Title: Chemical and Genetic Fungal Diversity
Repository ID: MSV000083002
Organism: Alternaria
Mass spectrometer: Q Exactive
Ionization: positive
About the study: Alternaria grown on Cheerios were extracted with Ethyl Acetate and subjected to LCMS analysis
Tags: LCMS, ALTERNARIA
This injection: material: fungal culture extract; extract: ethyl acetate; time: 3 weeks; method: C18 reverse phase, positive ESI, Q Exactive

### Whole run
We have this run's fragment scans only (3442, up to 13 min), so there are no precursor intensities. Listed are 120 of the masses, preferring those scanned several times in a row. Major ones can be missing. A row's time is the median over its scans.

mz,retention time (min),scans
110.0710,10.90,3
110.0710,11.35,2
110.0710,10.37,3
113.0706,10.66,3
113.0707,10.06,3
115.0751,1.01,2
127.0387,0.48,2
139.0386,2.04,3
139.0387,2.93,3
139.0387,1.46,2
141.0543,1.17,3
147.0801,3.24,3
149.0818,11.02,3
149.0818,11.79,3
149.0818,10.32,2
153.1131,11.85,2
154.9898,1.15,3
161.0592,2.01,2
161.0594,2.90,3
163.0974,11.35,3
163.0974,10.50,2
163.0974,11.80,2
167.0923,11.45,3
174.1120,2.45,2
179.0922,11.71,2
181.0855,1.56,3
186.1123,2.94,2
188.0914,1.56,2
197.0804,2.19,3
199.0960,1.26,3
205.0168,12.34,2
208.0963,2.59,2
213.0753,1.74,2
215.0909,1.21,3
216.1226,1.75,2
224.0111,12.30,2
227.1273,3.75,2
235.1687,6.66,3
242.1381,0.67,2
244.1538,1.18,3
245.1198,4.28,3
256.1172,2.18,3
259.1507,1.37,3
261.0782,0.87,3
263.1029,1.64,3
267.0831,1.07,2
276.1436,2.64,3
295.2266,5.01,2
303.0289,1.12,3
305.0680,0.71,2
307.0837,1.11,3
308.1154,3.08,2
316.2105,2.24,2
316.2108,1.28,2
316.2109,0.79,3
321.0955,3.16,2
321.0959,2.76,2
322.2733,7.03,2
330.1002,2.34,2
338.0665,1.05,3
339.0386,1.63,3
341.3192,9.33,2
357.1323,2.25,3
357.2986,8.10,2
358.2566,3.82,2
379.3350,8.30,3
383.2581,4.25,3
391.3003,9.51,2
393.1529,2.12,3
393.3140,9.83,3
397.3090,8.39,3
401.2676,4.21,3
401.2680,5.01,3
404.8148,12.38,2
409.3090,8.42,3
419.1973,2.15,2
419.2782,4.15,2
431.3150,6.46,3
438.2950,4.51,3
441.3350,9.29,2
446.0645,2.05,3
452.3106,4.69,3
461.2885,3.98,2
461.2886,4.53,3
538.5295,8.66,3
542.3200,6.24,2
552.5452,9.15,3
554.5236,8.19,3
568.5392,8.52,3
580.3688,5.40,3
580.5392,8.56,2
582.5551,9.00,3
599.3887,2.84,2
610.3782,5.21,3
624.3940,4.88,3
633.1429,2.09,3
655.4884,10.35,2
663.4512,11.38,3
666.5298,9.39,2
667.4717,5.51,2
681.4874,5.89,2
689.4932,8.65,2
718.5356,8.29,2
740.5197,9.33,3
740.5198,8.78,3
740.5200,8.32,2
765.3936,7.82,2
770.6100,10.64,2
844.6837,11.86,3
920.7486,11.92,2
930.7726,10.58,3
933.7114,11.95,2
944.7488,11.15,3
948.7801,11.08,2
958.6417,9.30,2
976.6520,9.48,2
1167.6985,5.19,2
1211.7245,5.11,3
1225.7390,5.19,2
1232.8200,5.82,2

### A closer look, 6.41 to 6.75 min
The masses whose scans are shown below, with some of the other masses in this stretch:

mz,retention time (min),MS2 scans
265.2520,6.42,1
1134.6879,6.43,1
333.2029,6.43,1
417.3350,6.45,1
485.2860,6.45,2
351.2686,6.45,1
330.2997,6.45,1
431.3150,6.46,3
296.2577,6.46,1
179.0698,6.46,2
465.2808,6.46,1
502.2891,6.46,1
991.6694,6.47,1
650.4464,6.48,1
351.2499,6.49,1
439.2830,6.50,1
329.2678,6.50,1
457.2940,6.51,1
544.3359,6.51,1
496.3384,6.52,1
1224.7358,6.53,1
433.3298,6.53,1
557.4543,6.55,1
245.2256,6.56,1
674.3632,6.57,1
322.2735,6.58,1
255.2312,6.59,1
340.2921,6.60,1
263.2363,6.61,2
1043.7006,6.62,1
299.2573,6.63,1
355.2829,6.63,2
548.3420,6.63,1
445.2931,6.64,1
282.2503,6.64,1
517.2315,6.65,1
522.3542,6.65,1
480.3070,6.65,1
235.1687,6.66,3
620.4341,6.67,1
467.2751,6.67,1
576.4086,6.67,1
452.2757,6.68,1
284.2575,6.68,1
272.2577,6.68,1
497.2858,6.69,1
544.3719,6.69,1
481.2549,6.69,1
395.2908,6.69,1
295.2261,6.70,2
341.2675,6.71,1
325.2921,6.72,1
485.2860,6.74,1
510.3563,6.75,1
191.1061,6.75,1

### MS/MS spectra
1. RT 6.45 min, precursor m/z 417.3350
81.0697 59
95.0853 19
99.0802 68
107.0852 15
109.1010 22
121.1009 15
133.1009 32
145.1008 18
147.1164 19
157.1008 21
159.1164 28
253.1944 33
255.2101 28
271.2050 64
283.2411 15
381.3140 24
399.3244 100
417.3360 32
Ion formula C27H45O3+; adduct and structure open.
Peak formulas, by exact mass:
  m/z 81.0697 C6H9+
  m/z 95.0853 C7H11+
  m/z 99.0802 C6H11O+
  m/z 107.0852 C8H11+
  m/z 109.1010 C8H13+
  m/z 133.1009 C10H13+
  m/z 145.1008 C11H13+
  m/z 147.1164 C11H15+
  m/z 157.1008 C12H13+
  m/z 159.1164 C12H15+
  m/z 255.2101 C19H27+
  m/z 271.2050 C19H27O+
  m/z 283.2411 C21H31+
  m/z 381.3140 C27H41O+ (2 H2O lost)
  m/z 399.3244 C27H43O2+ (H2O lost)
  m/z 417.3360 C27H45O3+ precursor

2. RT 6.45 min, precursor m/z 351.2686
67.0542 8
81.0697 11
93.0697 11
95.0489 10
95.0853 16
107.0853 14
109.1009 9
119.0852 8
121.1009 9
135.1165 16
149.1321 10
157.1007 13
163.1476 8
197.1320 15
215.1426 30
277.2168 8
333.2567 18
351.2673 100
Tentative composition C25H35O+.
Peak formulas, by exact mass:
  m/z 67.0542 C5H7+
  m/z 81.0697 C6H9+
  m/z 93.0697 C7H9+
  m/z 95.0489 C6H7O+
  m/z 95.0853 C7H11+
  m/z 107.0853 C8H11+
  m/z 109.1009 C8H13+
  m/z 119.0852 C9H11+
  m/z 135.1165 C10H15+
  m/z 149.1321 C11H17+
  m/z 157.1007 C12H13+
  m/z 163.1476 C12H19+
  m/z 197.1320 C15H17+
  m/z 215.1426 C15H19O+
  m/z 333.2567 C25H33+ (H2O lost)
  m/z 351.2673 C25H35O+ precursor

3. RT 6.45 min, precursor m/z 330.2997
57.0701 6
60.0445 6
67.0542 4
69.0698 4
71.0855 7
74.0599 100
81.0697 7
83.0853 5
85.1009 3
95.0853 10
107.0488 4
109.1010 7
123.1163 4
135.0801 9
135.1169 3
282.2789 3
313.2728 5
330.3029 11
Ion formula C19H40NO3+; adduct and structure open.
Peak formulas, by exact mass:
  m/z 57.0701 C4H9+
  m/z 60.0445 C2H6NO+
  m/z 67.0542 C5H7+
  m/z 69.0698 C5H9+
  m/z 71.0855 C5H11+
  m/z 74.0599 C3H8NO+
  m/z 81.0697 C6H9+
  m/z 83.0853 C6H11+
  m/z 95.0853 C7H11+
  m/z 107.0488 C7H7O+
  m/z 109.1010 C8H13+
  m/z 135.0801 C9H11O+
  m/z 313.2728 C19H37O3+ (NH3 lost)
  m/z 330.3029 C19H40NO3+ precursor

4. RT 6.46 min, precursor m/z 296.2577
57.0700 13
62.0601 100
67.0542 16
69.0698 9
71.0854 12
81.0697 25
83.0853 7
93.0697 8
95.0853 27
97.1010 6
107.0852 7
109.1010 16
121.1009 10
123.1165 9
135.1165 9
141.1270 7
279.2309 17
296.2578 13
[M+H]+ of NAE 16:2, C18H33NO2 (rule-based lipid annotation).
Peak formulas, by exact mass:
  m/z 57.0700 C4H9+
  m/z 62.0601 C2H8NO+
  m/z 67.0542 C5H7+
  m/z 69.0698 C5H9+
  m/z 71.0854 C5H11+
  m/z 81.0697 C6H9+
  m/z 83.0853 C6H11+
  m/z 93.0697 C7H9+
  m/z 95.0853 C7H11+
  m/z 97.1010 C7H13+
  m/z 107.0852 C8H11+
  m/z 109.1010 C8H13+
  m/z 123.1165 C9H15+
  m/z 135.1165 C10H15+
  m/z 141.1270 C9H17O+
  m/z 279.2309 C18H31O2+ (NH3 lost)
  m/z 296.2578 C18H34NO2+ precursor

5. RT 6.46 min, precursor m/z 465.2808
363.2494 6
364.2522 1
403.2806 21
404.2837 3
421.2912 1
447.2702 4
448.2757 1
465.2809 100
Likely formula C24H42O7 ([M+Na]+, ion C24H42NaO7+).
Peak formulas, by exact mass:
  m/z 363.2494 C20H36NaO4+
  m/z 403.2806 C23H40NaO4+ (CH2O3 lost)
  m/z 421.2912 C23H42NaO5+ (CO2 lost)
  m/z 447.2702 C24H40NaO6+ (H2O lost)
  m/z 465.2809 C24H42NaO7+ precursor

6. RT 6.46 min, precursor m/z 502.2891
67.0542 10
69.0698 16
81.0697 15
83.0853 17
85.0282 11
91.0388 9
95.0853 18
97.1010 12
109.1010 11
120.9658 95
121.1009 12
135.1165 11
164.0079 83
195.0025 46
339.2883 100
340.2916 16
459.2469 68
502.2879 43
Likely formula C23H46NO7P ([M+Na]+, ion C23H46NNaO7P+).
Peak formulas, by exact mass:
  m/z 67.0542 C5H7+
  m/z 69.0698 C5H9+
  m/z 81.0697 C6H9+
  m/z 83.0853 C6H11+
  m/z 85.0282 C4H5O2+
  m/z 91.0388 C3H7O3+
  m/z 95.0853 C7H11+
  m/z 97.1010 C7H13+
  m/z 109.1010 C8H13+
  m/z 135.1165 C10H15+
  m/z 164.0079 C2H8NNaO4P+
  m/z 195.0025 C3H9NaO6P+
  m/z 339.2883 C21H39O3+
  m/z 459.2469 C21H41NaO7P+ (C2H5N lost)
  m/z 502.2879 C23H46NNaO7P+ precursor

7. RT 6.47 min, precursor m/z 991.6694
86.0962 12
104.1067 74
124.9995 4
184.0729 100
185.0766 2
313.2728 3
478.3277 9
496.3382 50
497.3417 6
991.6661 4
Ion formula C48H101N2O14P2+; adduct and structure open. Likely class: Glycerophospholipids.
Peak formulas, by exact mass:
  m/z 86.0962 C5H12N+
  m/z 104.1067 C5H14NO+
  m/z 184.0729 C5H15NO4P+
  m/z 478.3277 C24H49NO6P+
  m/z 496.3382 C24H51NO7P+
  m/z 991.6661 C48H101N2O14P2+ precursor

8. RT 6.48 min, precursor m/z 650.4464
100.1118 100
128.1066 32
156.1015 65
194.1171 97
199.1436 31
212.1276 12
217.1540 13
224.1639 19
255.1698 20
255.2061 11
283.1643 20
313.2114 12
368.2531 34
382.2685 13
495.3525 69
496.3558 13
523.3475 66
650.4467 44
Likely formula C34H59N5O7 ([M+H]+, ion C34H60N5O7+). Likely class: Peptidomimetics.
Peak formulas, by exact mass:
  m/z 100.1118 C6H14N+
  m/z 128.1066 C7H14NO+
  m/z 156.1015 C8H14NO2+
  m/z 194.1171 C11H16NO2+
  m/z 199.1436 C10H19N2O2+
  m/z 212.1276 C11H18NO3+
  m/z 217.1540 C10H21N2O3+
  m/z 224.1639 C13H22NO2+
  m/z 255.1698 C13H23N2O3+
  m/z 255.2061 C14H27N2O2+
  m/z 283.1643 C14H23N2O4+
  m/z 313.2114 C16H29N2O4+
  m/z 368.2531 C19H34N3O4+
  m/z 382.2685 C20H36N3O4+
  m/z 495.3525 C26H47N4O5+
  m/z 523.3475 C27H47N4O6+
  m/z 650.4467 C34H60N5O7+ precursor

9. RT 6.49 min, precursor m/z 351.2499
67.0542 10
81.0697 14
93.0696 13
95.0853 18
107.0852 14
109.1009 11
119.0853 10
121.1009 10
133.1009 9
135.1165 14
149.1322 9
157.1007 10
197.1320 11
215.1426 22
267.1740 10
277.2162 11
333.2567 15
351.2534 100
Small ions: 149.1322 C11H17+, 135.1165 C10H15+, 133.1009 C10H13+, 119.0853 C9H11+, 109.1009 C8H13+, 107.0852 C8H11+, 95.0853 C7H11+, 93.0696 C7H9+, 81.0697 C6H9+, 67.0542 C5H7+.

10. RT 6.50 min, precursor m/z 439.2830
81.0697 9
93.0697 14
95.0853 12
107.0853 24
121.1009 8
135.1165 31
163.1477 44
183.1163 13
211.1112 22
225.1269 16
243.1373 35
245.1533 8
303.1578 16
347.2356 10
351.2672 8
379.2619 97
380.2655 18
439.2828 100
Ion formula C28H39O4+; adduct and structure open. This scan alone may not settle the call.
Peak formulas, by exact mass:
  m/z 81.0697 C6H9+
  m/z 93.0697 C7H9+
  m/z 95.0853 C7H11+
  m/z 107.0853 C8H11+
  m/z 135.1165 C10H15+
  m/z 163.1477 C12H19+
  m/z 183.1163 C14H15+
  m/z 211.1112 C15H15O+
  m/z 225.1269 C16H17O+
  m/z 243.1373 C16H19O2+
  m/z 245.1533 C16H21O2+
  m/z 303.1578 C18H23O4+
  m/z 347.2356 C25H31O+ (C3H8O3 lost)
  m/z 351.2672 C25H35O+ (C3H4O3 lost)
  m/z 379.2619 C26H35O2+ (C2H4O2 lost)
  m/z 439.2828 C28H39O4+ precursor

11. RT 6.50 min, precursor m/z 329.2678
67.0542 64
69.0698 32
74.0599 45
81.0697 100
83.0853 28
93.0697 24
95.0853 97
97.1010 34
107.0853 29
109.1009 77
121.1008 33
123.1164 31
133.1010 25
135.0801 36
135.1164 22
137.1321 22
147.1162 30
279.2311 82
Likely formula C19H36O4 ([M+H]+, ion C19H37O4+).
Peak formulas, by exact mass:
  m/z 67.0542 C5H7+
  m/z 69.0698 C5H9+
  m/z 81.0697 C6H9+
  m/z 83.0853 C6H11+
  m/z 93.0697 C7H9+
  m/z 95.0853 C7H11+
  m/z 97.1010 C7H13+
  m/z 107.0853 C8H11+
  m/z 109.1009 C8H13+
  m/z 123.1164 C9H15+
  m/z 133.1010 C10H13+
  m/z 135.0801 C9H11O+
  m/z 135.1164 C10H15+
  m/z 137.1321 C10H17+
  m/z 147.1162 C11H15+
  m/z 279.2311 C18H31O2+

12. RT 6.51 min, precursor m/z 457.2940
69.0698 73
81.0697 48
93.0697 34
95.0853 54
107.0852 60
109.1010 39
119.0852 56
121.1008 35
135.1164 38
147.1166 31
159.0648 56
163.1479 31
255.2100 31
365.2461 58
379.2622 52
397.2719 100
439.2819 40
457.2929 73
Tentative composition C28H41O5+.
Peak formulas, by exact mass:
  m/z 69.0698 C5H9+
  m/z 81.0697 C6H9+
  m/z 93.0697 C7H9+
  m/z 95.0853 C7H11+
  m/z 107.0852 C8H11+
  m/z 109.1010 C8H13+
  m/z 119.0852 C9H11+
  m/z 135.1164 C10H15+
  m/z 147.1166 C11H15+
  m/z 159.0648 C7H11O4+
  m/z 163.1479 C12H19+
  m/z 255.2100 C19H27+
  m/z 365.2461 C25H33O2+ (C3H8O3 lost)
  m/z 379.2622 C26H35O2+ (C2H6O3 lost)
  m/z 397.2719 C26H37O3+ (C2H4O2 lost)
  m/z 439.2819 C28H39O4+ (H2O lost)
  m/z 457.2929 C28H41O5+ precursor

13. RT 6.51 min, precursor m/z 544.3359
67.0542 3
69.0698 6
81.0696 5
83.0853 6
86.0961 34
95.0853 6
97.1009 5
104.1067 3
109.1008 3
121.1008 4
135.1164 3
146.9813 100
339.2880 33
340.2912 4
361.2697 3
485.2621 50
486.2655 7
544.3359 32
Lipid LPC 18:1 (C26H52NO7P, [M+Na]+); chains and positions are not fixed.
Peak formulas, by exact mass:
  m/z 69.0698 C5H9+
  m/z 81.0696 C6H9+
  m/z 83.0853 C6H11+
  m/z 86.0961 C5H12N+
  m/z 95.0853 C7H11+
  m/z 97.1009 C7H13+
  m/z 146.9813 C2H5NaO4P+
  m/z 339.2880 C21H39O3+
  m/z 485.2621 C23H43NaO7P+ (C3H9N lost)
  m/z 544.3359 C26H52NNaO7P+ precursor

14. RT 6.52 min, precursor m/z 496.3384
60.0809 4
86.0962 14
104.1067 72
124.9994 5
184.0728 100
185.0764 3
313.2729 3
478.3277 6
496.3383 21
Lipid: LPC 16:0 (C24H50NO7P, [M+H]+).
Peak formulas, by exact mass:
  m/z 60.0809 C3H10N+
  m/z 86.0962 C5H12N+
  m/z 104.1067 C5H14NO+
  m/z 124.9994 C2H6O4P+
  m/z 184.0728 C5H15NO4P+
  m/z 478.3277 C24H49NO6P+ (H2O lost)
  m/z 496.3383 C24H51NO7P+ precursor

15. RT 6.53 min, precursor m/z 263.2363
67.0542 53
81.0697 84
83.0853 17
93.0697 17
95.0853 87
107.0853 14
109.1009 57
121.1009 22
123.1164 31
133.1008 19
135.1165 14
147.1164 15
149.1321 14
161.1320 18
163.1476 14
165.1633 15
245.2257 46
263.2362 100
Ion formula C18H31O+; adduct and structure open. Likely class: Fatty Acyls.
Peak formulas, by exact mass:
  m/z 67.0542 C5H7+
  m/z 81.0697 C6H9+
  m/z 83.0853 C6H11+
  m/z 93.0697 C7H9+
  m/z 95.0853 C7H11+
  m/z 107.0853 C8H11+
  m/z 109.1009 C8H13+
  m/z 123.1164 C9H15+
  m/z 133.1008 C10H13+
  m/z 135.1165 C10H15+
  m/z 147.1164 C11H15+
  m/z 149.1321 C11H17+
  m/z 161.1320 C12H17+
  m/z 163.1476 C12H19+
  m/z 165.1633 C12H21+ (C6H10O lost)
  m/z 245.2257 C18H29+ (H2O lost)
  m/z 263.2362 C18H31O+ precursor

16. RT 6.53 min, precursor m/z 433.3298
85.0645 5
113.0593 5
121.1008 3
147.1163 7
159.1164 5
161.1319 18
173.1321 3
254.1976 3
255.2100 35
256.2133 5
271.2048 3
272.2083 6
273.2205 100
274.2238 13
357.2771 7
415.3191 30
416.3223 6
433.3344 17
[M+H]+ of C27H44O4; a weak lead is Barbourgenin, CC1C2C(CC3C4CCC5CC(O)CCC5(C)C4CCC32C)OC12CCC(CO)CO2 or something close to it.
Peak formulas, by exact mass:
  m/z 85.0645 C5H9O+
  m/z 113.0593 C6H9O2+
  m/z 147.1163 C11H15+
  m/z 159.1164 C12H15+
  m/z 161.1319 C12H17+
  m/z 255.2100 C19H27+
  m/z 273.2205 C19H29O+
  m/z 357.2771 C24H37O2+ (C3H8O2 lost)
  m/z 415.3191 C27H43O3+ (H2O lost)
  m/z 433.3344 C27H45O4+ precursor

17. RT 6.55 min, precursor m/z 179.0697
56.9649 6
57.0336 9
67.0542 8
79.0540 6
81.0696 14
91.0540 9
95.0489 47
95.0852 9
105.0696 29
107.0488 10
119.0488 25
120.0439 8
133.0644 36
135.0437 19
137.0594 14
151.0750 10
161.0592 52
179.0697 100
Likely formula C10H10O3 ([M+H]+, ion C10H11O3+).
Peak formulas, by exact mass:
  m/z 57.0336 C3H5O+
  m/z 67.0542 C5H7+
  m/z 79.0540 C6H7+
  m/z 81.0696 C6H9+ (C4H2O3 lost)
  m/z 91.0540 C7H7+ (C3H4O3 lost)
  m/z 95.0489 C6H7O+ (C4H4O2 lost)
  m/z 95.0852 C7H11+ (C3O3 lost)
  m/z 105.0696 C8H9+ (C2H2O3 lost)
  m/z 107.0488 C7H7O+ (C3H4O2 lost)
  m/z 119.0488 C8H7O+ (C2H4O2 lost)
  m/z 133.0644 C9H9O+ (CH2O2 lost)
  m/z 135.0437 C8H7O2+ (C2H4O lost)
  m/z 137.0594 C8H9O2+ (C2H2O lost)
  m/z 151.0750 C9H11O2+ (CO lost)
  m/z 161.0592 C10H9O2+ (H2O lost)
  m/z 179.0697 C10H11O3+ precursor

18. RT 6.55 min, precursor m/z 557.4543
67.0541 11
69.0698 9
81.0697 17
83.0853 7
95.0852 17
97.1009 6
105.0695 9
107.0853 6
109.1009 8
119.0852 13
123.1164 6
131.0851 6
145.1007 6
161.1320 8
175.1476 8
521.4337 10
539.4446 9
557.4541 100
Losses from the precursor: H2O to 539.4446, 2 H2O to 521.4337. Small ions: 161.1320 C12H17+, 145.1007 C11H13+, 131.0851 C10H11+, 123.1164 C9H15+, 119.0852 C9H11+, 109.1009 C8H13+, 107.0853 C8H11+, 105.0695 C8H9+, 97.1009 C7H13+, 95.0852 C7H11+, 83.0853 C6H11+, 81.0697 C6H9+, 69.0698 C5H9+, 67.0541 C5H7+.

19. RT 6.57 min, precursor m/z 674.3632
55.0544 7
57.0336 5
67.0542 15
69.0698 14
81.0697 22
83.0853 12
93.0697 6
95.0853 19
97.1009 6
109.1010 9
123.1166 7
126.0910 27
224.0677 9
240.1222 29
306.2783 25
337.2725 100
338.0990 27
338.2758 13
Small ions: 126.0910 C7H12NO+, 123.1166 C9H15+, 109.1010 C8H13+, 97.1009 C7H13+, 95.0853 C7H11+, 93.0697 C7H9+, 83.0853 C6H11+, 81.0697 C6H9+, 69.0698 C5H9+, 67.0542 C5H7+, 55.0544 C4H7+.

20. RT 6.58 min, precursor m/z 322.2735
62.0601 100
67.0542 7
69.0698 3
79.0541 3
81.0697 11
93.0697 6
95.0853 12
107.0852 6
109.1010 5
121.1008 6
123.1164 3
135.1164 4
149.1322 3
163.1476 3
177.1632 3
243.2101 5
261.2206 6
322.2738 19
A weak lead: NAE 18:3, C20H35NO2, [M+H]+.
Peak formulas, by exact mass:
  m/z 62.0601 C2H8NO+
  m/z 67.0542 C5H7+
  m/z 81.0697 C6H9+
  m/z 93.0697 C7H9+
  m/z 95.0853 C7H11+
  m/z 107.0852 C8H11+
  m/z 109.1010 C8H13+
  m/z 135.1164 C10H15+
  m/z 243.2101 C18H27+
  m/z 261.2206 C18H29O+ (C2H7NO lost)
  m/z 322.2738 C20H36NO2+ precursor

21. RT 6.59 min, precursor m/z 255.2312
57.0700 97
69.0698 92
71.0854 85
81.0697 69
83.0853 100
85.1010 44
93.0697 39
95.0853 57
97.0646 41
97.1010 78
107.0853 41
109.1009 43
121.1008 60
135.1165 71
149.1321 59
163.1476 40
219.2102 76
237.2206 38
Ion formula C16H31O2+; adduct and structure open.
Peak formulas, by exact mass:
  m/z 57.0700 C4H9+
  m/z 69.0698 C5H9+
  m/z 71.0854 C5H11+
  m/z 81.0697 C6H9+
  m/z 83.0853 C6H11+
  m/z 85.1010 C6H13+
  m/z 93.0697 C7H9+
  m/z 95.0853 C7H11+
  m/z 97.0646 C6H9O+
  m/z 97.1010 C7H13+
  m/z 107.0853 C8H11+
  m/z 109.1009 C8H13+
  m/z 135.1165 C10H15+
  m/z 219.2102 C16H27+ (2 H2O lost)
  m/z 237.2206 C16H29O+ (H2O lost)

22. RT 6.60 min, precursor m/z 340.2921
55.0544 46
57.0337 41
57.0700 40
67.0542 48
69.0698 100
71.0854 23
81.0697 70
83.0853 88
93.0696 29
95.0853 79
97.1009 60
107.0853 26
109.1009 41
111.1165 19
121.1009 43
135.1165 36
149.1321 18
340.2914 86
Small ions: 135.1165 C10H15+, 111.1165 C8H15+, 109.1009 C8H13+, 107.0853 C8H11+, 97.1009 C7H13+, 95.0853 C7H11+, 93.0696 C7H9+, 83.0853 C6H11+, 81.0697 C6H9+, 71.0854 C5H11+, 69.0698 C5H9+, 67.0542 C5H7+, 57.0700 C4H9+, 57.0337 C3H5O+, 55.0544 C4H7+.

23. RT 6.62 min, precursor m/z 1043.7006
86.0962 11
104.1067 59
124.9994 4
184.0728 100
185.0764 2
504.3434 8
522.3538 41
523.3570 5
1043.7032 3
Ion formula C52H105N2O14P2+; adduct and structure open.
Peak formulas, by exact mass:
  m/z 86.0962 C5H12N+
  m/z 104.1067 C5H14NO+
  m/z 184.0728 C5H15NO4P+
  m/z 504.3434 C26H51NO6P+
  m/z 1043.7032 C52H105N2O14P2+ precursor

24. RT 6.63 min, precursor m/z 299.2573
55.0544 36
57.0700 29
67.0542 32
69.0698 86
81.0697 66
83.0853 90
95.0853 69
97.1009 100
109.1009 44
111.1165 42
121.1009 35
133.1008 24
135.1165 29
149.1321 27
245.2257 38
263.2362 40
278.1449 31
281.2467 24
Ion formula C18H35O3+; adduct and structure open.
Peak formulas, by exact mass:
  m/z 55.0544 C4H7+
  m/z 57.0700 C4H9+
  m/z 67.0542 C5H7+
  m/z 69.0698 C5H9+
  m/z 81.0697 C6H9+
  m/z 83.0853 C6H11+
  m/z 95.0853 C7H11+
  m/z 97.1009 C7H13+
  m/z 109.1009 C8H13+
  m/z 111.1165 C8H15+
  m/z 133.1008 C10H13+
  m/z 135.1165 C10H15+
  m/z 149.1321 C11H17+
  m/z 245.2257 C18H29+ (3 H2O lost)
  m/z 263.2362 C18H31O+ (2 H2O lost)
  m/z 281.2467 C18H33O2+ (H2O lost)

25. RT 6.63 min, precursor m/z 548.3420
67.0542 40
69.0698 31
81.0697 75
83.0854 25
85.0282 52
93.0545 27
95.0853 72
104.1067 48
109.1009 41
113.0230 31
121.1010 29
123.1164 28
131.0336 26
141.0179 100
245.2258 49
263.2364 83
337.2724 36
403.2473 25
Ion formula C27H50NO10+; adduct and structure open.
Peak formulas, by exact mass:
  m/z 67.0542 C5H7+
  m/z 69.0698 C5H9+
  m/z 81.0697 C6H9+
  m/z 83.0854 C6H11+
  m/z 85.0282 C4H5O2+
  m/z 93.0545 C3H9O3+
  m/z 95.0853 C7H11+
  m/z 109.1009 C8H13+
  m/z 113.0230 C5H5O3+
  m/z 123.1164 C9H15+
  m/z 131.0336 C5H7O4+
  m/z 141.0179 C6H5O4+
  m/z 245.2258 C18H29+
  m/z 263.2364 C18H31O+
  m/z 337.2724 C21H37O3+
  m/z 403.2473 C24H35O5+

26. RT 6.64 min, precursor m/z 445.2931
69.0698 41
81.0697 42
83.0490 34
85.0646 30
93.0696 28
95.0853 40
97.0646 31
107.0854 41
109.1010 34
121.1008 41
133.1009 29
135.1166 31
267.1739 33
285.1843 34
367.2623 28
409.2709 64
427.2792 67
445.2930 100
Tentative composition C27H41O5+.
Peak formulas, by exact mass:
  m/z 69.0698 C5H9+
  m/z 81.0697 C6H9+
  m/z 83.0490 C5H7O+
  m/z 85.0646 C5H9O+
  m/z 93.0696 C7H9+
  m/z 95.0853 C7H11+
  m/z 97.0646 C6H9O+
  m/z 107.0854 C8H11+
  m/z 109.1010 C8H13+
  m/z 133.1009 C10H13+
  m/z 135.1166 C10H15+
  m/z 267.1739 C19H23O+
  m/z 285.1843 C19H25O2+
  m/z 367.2623 C25H35O2+ (C2H6O3 lost)
  m/z 445.2930 C27H41O5+ precursor

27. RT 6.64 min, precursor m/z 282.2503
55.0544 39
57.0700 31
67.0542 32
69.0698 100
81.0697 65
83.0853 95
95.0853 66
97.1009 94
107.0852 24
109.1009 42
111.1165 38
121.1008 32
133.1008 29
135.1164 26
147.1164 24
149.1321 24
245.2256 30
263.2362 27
Ion formula C18H33O2+; adduct and structure open. What was isolated is the M+1 isotope of that ion.

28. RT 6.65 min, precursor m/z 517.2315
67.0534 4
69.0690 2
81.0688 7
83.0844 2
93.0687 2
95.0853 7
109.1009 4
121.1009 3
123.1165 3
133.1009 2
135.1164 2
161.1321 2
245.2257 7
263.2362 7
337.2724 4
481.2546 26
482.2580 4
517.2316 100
Likely formula C27H39ClO6 ([M+Na]+, ion C27H39ClNaO6+). This scan alone may not settle the call.
Peak formulas, by exact mass:
  m/z 67.0534 C5H7+
  m/z 69.0690 C5H9+
  m/z 81.0688 C6H9+
  m/z 83.0844 C6H11+
  m/z 93.0687 C7H9+
  m/z 95.0853 C7H11+
  m/z 109.1009 C8H13+
  m/z 123.1165 C9H15+
  m/z 133.1009 C10H13+
  m/z 135.1164 C10H15+
  m/z 161.1321 C12H17+
  m/z 245.2257 C18H29+
  m/z 263.2362 C18H31O+
  m/z 337.2724 C21H37O3+
  m/z 481.2546 C27H38NaO6+ (HCl lost)
  m/z 517.2316 C27H39ClNaO6+ precursor

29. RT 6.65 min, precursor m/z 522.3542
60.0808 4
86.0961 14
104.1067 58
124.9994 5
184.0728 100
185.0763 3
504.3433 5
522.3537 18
[M+H]+ of LPC 18:1, C26H52NO7P (rule-based lipid annotation).
Peak formulas, by exact mass:
  m/z 60.0808 C3H10N+
  m/z 86.0961 C5H12N+
  m/z 104.1067 C5H14NO+
  m/z 124.9994 C2H6O4P+
  m/z 184.0728 C5H15NO4P+
  m/z 504.3433 C26H51NO6P+ (H2O lost)
  m/z 522.3537 C26H53NO7P+ precursor

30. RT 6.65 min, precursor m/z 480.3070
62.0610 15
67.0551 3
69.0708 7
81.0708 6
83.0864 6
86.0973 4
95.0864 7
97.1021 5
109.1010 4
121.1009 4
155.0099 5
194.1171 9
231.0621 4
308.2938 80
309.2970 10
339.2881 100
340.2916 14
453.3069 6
lysophosphatidylethanolamine; LPE 18:1; C23H46NO7P; [M+H]+.
Peak formulas, by exact mass:
  m/z 109.1010 C8H13+
  m/z 155.0099 C3H8O5P+
  m/z 194.1171 C11H16NO2+
  m/z 308.2938 C20H38NO+
  m/z 339.2881 C21H39O3+

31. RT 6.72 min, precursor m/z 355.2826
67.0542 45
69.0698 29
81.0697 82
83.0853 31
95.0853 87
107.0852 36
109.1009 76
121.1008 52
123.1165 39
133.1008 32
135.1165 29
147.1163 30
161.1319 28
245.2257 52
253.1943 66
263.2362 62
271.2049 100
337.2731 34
Likely formula C21H38O4 ([M+H]+, ion C21H39O4+).
Peak formulas, by exact mass:
  m/z 67.0542 C5H7+
  m/z 69.0698 C5H9+
  m/z 81.0697 C6H9+
  m/z 83.0853 C6H11+
  m/z 95.0853 C7H11+
  m/z 107.0852 C8H11+
  m/z 109.1009 C8H13+
  m/z 123.1165 C9H15+
  m/z 133.1008 C10H13+
  m/z 135.1165 C10H15+
  m/z 147.1163 C11H15+
  m/z 161.1319 C12H17+
  m/z 245.2257 C18H29+
  m/z 253.1943 C19H25+
  m/z 263.2362 C18H31O+ (C3H8O3 lost)
  m/z 271.2049 C19H27O+
  m/z 337.2731 C21H37O3+ (H2O lost)

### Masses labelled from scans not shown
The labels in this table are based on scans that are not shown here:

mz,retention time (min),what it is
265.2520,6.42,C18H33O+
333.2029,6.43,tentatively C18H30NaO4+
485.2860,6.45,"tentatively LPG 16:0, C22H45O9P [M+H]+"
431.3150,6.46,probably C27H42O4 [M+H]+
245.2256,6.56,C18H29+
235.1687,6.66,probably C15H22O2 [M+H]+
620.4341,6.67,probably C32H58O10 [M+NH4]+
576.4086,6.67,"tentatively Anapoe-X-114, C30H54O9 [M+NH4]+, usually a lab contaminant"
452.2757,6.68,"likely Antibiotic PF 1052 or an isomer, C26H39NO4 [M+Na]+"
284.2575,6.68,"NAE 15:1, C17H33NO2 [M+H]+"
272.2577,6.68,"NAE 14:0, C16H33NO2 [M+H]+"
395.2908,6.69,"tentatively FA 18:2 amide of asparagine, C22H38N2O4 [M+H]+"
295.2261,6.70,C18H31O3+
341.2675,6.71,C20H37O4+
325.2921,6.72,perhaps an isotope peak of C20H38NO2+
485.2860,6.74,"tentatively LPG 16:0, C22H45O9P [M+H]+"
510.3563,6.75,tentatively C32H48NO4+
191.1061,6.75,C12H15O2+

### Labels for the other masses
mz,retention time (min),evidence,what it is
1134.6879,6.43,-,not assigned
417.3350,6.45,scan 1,C27H45O3+
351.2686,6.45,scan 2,tentatively C25H35O+
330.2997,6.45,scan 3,C19H40NO3+
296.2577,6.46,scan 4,"NAE 16:2, C18H33NO2 [M+H]+"
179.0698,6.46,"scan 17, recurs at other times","probably C10H10O3 [M+H]+ (perhaps background, or a peak's tail)"
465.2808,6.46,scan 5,probably C24H42O7 [M+Na]+
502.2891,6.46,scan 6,probably C23H46NO7P [M+Na]+
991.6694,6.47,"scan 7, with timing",probably [2M+H]+ of the molecule that gives 496.3384 (LPC 16:0)
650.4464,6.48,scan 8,probably C34H59N5O7 [M+H]+
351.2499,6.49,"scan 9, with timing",probably [M+Na]+ of the molecule that gives 329.2678 (C19H36O4)
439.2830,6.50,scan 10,probably C28H39O4+
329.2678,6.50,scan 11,probably C19H36O4 [M+H]+
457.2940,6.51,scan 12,tentatively C28H41O5+
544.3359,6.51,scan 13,"LPC 18:1, C26H52NO7P [M+Na]+"
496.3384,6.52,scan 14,"LPC 16:0, C24H50NO7P [M+H]+"
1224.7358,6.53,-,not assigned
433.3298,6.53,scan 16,"tentatively Barbourgenin or an isomer, C27H44O4 [M+H]+"
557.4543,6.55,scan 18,not assigned
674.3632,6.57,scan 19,not assigned
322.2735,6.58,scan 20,"tentatively NAE 18:3, C20H35NO2 [M+H]+"
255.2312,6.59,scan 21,C16H31O2+
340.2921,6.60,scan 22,not assigned
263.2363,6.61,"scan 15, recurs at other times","C18H31O+ (perhaps background, or a peak's tail)"
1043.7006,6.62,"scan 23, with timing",probably [2M+H]+ of the molecule that gives 522.3542 (LPC 18:1)
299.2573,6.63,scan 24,C18H35O3+
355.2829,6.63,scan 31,probably C21H38O4 [M+H]+
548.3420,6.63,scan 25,C27H50NO10+
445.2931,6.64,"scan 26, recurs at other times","tentatively C27H41O5+ (perhaps background, or a peak's tail)"
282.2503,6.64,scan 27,perhaps an isotope peak of C18H33O2+
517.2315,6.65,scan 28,probably C27H39ClO6 [M+Na]+
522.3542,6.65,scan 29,"LPC 18:1, C26H52NO7P [M+H]+"
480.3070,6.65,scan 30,"LPE 18:1, C23H46NO7P [M+H]+"
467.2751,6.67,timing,probably [M+H-H2O]+ of the molecule that gives 485.2860 (tentatively LPG 16:0)
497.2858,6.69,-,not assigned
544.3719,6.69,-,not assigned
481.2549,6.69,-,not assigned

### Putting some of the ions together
- At 6.50 min, 2 masses probably come from one molecule, C19H36O4: 329.2678 [M+H]+ and 351.2499 [M+Na]+.
- At 6.52 min, 2 masses probably come from one molecule, LPC 16:0 (C24H50NO7P): 496.3384 [M+H]+ and 991.6694 [2M+H]+.
- At 6.65 min, 2 masses probably come from one molecule, LPC 18:1 (C26H52NO7P): 522.3542 [M+H]+ and 1043.7006 [2M+H]+.
- At 6.74 min, 2 masses probably come from one molecule, tentatively LPG 16:0 (C22H45O9P): 485.2860 [M+H]+ and 467.2751 [M+H-H2O]+.